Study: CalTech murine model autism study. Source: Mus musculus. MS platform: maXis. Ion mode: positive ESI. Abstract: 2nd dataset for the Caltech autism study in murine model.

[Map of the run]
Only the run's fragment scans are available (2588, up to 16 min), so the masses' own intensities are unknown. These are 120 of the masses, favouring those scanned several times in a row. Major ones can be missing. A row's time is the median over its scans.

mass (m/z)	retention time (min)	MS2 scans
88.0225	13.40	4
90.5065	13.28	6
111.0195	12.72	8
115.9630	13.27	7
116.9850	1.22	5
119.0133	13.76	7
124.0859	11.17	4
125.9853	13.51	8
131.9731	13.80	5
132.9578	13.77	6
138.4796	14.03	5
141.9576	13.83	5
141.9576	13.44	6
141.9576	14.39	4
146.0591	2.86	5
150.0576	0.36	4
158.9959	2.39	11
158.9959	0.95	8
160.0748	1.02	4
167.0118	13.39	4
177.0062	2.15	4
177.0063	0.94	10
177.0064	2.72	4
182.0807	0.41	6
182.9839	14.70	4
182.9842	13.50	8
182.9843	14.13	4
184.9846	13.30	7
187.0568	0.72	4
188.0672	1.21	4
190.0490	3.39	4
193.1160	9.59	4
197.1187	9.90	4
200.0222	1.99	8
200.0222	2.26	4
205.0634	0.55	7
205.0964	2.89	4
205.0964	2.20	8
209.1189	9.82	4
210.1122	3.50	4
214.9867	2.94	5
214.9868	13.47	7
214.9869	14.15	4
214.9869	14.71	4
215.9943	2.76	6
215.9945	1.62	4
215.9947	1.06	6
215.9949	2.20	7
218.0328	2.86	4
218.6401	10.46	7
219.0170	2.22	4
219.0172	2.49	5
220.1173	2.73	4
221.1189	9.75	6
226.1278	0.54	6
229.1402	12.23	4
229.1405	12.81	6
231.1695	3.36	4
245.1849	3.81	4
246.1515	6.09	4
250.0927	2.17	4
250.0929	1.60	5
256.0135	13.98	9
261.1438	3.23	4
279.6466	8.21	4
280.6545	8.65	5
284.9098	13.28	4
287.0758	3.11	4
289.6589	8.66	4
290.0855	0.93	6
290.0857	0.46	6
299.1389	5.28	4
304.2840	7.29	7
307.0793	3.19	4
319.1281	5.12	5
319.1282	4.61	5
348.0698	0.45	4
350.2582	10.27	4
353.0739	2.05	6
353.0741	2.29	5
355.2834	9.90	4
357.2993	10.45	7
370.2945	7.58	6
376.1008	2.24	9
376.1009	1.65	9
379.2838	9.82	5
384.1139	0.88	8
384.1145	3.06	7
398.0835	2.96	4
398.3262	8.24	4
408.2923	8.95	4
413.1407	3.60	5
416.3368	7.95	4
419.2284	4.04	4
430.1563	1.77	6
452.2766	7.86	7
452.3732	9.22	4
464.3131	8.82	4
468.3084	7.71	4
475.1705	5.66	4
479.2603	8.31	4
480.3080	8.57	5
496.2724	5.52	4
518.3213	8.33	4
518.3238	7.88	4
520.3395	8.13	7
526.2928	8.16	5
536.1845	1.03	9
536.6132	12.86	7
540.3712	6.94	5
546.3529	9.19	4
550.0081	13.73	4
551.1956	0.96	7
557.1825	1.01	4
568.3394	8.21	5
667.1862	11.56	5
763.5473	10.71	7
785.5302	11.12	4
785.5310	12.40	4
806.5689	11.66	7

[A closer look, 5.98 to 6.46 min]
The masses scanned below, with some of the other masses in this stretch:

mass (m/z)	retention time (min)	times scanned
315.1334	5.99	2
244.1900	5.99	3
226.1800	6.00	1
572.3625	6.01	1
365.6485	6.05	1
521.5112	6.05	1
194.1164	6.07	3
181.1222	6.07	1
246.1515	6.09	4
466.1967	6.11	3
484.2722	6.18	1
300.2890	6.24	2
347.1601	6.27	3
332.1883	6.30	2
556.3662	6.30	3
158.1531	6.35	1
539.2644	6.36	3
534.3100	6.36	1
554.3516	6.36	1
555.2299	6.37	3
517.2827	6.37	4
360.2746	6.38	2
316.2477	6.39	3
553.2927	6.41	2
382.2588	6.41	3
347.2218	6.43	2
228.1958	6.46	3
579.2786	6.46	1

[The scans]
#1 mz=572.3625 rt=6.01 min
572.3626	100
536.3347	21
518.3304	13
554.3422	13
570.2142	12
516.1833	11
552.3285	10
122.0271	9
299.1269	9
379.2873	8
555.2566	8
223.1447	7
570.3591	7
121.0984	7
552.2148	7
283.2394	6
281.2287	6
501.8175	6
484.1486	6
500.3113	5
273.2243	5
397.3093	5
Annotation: Mass differences fit 3 H2O to 518.3304.

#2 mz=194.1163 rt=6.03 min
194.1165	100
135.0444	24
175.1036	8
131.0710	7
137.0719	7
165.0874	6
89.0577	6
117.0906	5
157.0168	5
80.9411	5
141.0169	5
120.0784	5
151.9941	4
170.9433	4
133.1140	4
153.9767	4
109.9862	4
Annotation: Best ion formula, uncertain: C11H16NO2+. A better scan would help confirm this.

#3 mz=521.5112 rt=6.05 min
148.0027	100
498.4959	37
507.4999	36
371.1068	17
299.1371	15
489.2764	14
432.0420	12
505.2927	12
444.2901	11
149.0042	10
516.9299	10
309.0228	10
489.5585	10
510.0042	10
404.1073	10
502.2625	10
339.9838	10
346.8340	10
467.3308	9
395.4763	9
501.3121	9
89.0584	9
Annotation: No annotation.

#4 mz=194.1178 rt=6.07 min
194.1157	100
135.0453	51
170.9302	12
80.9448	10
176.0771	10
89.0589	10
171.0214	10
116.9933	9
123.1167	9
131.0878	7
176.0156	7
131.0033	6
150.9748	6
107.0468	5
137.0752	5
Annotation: Best ion formula, uncertain: C11H16NO2+. A better scan would help confirm this.

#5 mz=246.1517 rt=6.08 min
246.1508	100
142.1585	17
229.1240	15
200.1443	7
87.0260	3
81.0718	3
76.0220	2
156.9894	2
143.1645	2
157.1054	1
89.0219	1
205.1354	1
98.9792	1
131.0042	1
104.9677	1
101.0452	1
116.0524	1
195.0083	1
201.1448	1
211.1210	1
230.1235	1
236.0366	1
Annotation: Ion C12H24NO2S+, likely [M+H]+ of C12H23NO2S; structure open. A better scan would help confirm this.
Assigned peaks:
  76.0220 C2H6NS+ loss of C10H18O2
  87.0260 C4H7S+ loss of C8H17NO2
  116.0524 C5H10NS+ loss of C7H14O2
  142.1585 C9H20N+ loss of C3H4O2S
  229.1240 C12H21O2S+ loss of NH3
  246.1508 precursor

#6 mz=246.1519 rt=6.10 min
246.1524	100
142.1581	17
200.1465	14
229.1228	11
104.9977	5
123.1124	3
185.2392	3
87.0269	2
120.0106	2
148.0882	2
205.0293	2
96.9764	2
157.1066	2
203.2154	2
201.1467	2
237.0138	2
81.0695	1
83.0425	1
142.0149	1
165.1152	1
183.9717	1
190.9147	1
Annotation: Mass differences fit CH2O2 to 200.1465. Fragments with one fitting formula: 142.1581 C9H20N+, 81.0695 C6H9+.

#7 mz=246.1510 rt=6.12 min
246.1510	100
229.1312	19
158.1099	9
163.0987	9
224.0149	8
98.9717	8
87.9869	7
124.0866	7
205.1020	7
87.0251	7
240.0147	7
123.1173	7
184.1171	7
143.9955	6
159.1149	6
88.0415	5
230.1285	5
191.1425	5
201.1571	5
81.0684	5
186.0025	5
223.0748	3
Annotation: Ion formula C12H24NO2S+; adduct and structure open. A better scan would help confirm this.

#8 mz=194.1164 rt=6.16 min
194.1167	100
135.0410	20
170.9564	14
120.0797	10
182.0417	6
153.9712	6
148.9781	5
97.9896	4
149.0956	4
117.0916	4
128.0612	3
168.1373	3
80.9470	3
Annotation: Best ion formula, uncertain: C11H16NO2+. A better scan would help confirm this.

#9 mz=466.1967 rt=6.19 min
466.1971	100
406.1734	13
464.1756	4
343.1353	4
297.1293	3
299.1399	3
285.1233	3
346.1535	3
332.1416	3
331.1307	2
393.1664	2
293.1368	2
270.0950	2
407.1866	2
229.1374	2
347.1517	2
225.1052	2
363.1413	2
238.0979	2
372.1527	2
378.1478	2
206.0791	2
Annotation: Best ion formula, uncertain: C25H28N3O6+.
Possible structures for C25H27N3O6 [M+H]+ (probability):
  Uroerythrin, C=CC1=C(C)C(=O)N=C1C=c1[nH]c(=Cc2[nH]c(O)c(C)c2CCC(=O)O)c(CCC(=O)O)c1C, p=0.32
  other, p=0.68
Assigned peaks:
  206.0791 C11H12NO3+
  238.0979 C16H14O2+•
  270.0950 C12H16NO6+ loss of C13H12N2
  285.1233 C19H15N3+•
  293.1368 C16H21O5+ loss of C9H7N3O
  297.1293 C13H19N3O5+•
  299.1399 C20H17N3+•
  331.1307 C22H19O3+ loss of C3H9N3O3
  346.1535 C21H20N3O2+ loss of C4H8O4
  363.1413 C17H21N3O6+•
  372.1527 C19H22N3O5+ loss of C6H6O
  393.1664 C24H25O5+ loss of CH3N3O
  406.1734 C23H24N3O4+ loss of C2H4O2
  466.1971 precursor

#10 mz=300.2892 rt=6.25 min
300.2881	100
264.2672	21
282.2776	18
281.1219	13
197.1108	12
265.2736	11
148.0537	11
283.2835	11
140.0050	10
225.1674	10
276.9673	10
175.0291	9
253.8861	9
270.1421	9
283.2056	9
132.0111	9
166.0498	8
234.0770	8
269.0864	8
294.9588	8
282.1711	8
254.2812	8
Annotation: Ion formula C18H38NO2+; adduct and structure open.

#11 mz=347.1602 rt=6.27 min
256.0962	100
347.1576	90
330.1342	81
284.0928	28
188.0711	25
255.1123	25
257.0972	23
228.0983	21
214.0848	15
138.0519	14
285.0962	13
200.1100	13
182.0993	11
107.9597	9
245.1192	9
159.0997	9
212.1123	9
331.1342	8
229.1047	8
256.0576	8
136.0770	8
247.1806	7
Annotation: Best ion formula, uncertain: C18H23N2O5+. A better scan would help confirm this.

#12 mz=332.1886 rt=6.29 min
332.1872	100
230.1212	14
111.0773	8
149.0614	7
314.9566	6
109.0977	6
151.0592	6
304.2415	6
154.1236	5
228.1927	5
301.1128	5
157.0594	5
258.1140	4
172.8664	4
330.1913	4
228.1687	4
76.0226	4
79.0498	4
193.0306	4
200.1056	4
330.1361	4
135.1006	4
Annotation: Fragments with one fitting formula: 135.1006 C6H15O3+.

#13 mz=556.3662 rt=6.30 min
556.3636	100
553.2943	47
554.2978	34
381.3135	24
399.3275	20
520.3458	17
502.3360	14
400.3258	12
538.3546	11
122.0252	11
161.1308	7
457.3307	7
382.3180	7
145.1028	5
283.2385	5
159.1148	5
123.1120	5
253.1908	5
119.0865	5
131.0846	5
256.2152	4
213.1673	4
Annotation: Ion formula C30H54NO6S+; adduct and structure open. A better scan would help confirm this.

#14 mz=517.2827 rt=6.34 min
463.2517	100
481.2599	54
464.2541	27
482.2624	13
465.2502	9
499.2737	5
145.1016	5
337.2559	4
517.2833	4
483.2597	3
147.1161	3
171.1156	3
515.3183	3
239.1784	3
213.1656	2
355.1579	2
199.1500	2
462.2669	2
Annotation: Ion formula C26H45O8S+; adduct and structure open.

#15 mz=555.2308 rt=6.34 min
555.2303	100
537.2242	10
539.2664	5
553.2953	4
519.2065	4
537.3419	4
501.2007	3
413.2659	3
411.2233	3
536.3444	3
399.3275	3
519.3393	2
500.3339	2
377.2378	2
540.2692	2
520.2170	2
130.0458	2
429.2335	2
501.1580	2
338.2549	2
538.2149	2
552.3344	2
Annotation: Mass differences fit 2 H2O to 519.2065.

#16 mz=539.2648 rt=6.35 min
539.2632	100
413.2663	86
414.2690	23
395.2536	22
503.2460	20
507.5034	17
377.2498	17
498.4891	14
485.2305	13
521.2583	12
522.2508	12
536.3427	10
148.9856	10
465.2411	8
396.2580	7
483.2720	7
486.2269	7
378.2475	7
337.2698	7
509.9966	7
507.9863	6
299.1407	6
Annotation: Ion formula C26H44NaO8S+; adduct and structure open. Another ion of the same compound would help confirm this.

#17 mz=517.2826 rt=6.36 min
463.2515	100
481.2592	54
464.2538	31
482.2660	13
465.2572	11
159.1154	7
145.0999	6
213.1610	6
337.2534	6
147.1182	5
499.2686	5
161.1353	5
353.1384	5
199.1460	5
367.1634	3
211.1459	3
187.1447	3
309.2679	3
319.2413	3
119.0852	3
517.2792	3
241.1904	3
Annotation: Ion formula C26H45O8S+; adduct and structure open.

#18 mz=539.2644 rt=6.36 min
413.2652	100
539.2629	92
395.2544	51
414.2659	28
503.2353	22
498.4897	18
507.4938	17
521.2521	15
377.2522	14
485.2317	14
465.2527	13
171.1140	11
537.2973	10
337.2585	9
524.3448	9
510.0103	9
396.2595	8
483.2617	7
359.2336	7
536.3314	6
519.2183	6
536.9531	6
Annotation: [M+Na]+ of C26H44O8S; best candidate, uncertain: CC(CCC(=O)OCCS(=O)(=O)O)C1CCC2C3C(O)CC4CC(O)CCC4(C)C3CC(O)C12C. Another ion of the same compound would help confirm this.
Assigned peaks:
  377.2522 C19H37O7+ loss of C7H7NaOS
  413.2652 C24H38NaO4+ loss of C2H6O4S
  521.2521 C26H42NaO7S+ loss of H2O
  539.2629 precursor

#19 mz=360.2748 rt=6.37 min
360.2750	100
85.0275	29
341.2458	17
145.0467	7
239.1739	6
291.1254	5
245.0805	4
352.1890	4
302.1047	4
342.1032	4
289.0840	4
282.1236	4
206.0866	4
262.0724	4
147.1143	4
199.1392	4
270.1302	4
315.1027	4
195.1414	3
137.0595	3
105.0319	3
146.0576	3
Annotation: Fragments with one fitting formula: 137.0595 C8H9O2+, 85.0275 C4H5O2+.

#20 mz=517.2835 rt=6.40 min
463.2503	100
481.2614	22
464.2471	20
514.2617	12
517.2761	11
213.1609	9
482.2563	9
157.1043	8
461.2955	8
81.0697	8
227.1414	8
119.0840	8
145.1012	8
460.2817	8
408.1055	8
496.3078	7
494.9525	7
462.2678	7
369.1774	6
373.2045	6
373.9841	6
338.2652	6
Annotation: Comes out with scan 18, and the two masses fit one molecule, C26H44O8S, as [M+Na]+ there and [M+H]+ here. [M+H]+ of C26H44O8S; best candidate, uncertain: CC(CCC(=O)OCCS(=O)(=O)O)C1CCC2C3C(O)CC4CC(O)CCC4(C)C3CC(O)C12C. Class: Steroids and steroid derivatives. A better scan would help confirm this.
Possible structures for C26H44O8S [M+H]+ (probability):
  CC(CCC(=O)OCCS(=O)(=O)O)C1CCC2C3C(O)CC4CC(O)CCC4(C)C3CC(O)C12C, p=0.58
  other, p=0.42
Assigned peaks:
  81.0697 C6H9+
  119.0840 C9H11+
  145.1012 C11H13+
  157.1043 C9H17S+
  227.1414 C16H19O+
  463.2503 C26H39O5S+ loss of 3 H2O
  517.2761 precursor

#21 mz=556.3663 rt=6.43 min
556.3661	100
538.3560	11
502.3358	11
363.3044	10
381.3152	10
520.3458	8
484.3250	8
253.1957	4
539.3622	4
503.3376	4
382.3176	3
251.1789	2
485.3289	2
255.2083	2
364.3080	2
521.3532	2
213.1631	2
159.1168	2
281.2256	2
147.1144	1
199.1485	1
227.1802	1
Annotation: Unknown.

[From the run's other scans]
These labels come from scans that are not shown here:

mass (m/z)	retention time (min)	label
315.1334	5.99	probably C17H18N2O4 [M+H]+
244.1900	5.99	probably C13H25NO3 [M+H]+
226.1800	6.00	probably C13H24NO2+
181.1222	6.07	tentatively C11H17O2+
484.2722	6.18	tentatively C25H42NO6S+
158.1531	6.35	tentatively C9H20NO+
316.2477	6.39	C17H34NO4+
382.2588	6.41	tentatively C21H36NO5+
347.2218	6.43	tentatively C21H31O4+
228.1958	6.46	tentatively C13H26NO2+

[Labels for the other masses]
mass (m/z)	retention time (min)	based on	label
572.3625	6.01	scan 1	unassigned
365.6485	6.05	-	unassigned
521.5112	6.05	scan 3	unassigned
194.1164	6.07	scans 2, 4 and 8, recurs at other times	tentatively C11H16NO2+ (perhaps background, or a peak's tail)
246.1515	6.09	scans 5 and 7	probably C12H23NO2S [M+H]+
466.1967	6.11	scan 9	tentatively C25H28N3O6+
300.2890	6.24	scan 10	probably C18H38NO2+
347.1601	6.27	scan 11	tentatively C18H23N2O5+
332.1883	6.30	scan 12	unassigned
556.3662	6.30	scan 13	probably C30H54NO6S+
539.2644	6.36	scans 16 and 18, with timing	probably [M+Na]+ of the molecule that gives 517.2827 (C26H44O8S)
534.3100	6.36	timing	probably [M+NH4]+ of the molecule that gives 517.2827 (C26H44O8S)
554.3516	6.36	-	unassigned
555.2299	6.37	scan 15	unassigned
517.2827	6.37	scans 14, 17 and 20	tentatively CC(CCC(=O)OCCS(=O)(=O)O)C1CCC2C3C(O)CC4CC(O)CCC4(C)C3CC(O)C12C, C26H44O8S [M+H]+
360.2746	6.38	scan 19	unassigned
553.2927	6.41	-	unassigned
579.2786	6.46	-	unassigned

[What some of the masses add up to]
- At 6.37 min, 3 masses probably come from one molecule, tentatively CC(CCC(=O)OCCS(=O)(=O)O)C1CCC2C3C(O)CC4CC(O)CCC4(C)C3CC(O)C12C (C26H44O8S): 517.2827 [M+H]+, 539.2644 [M+Na]+ and 534.3100 [M+NH4]+.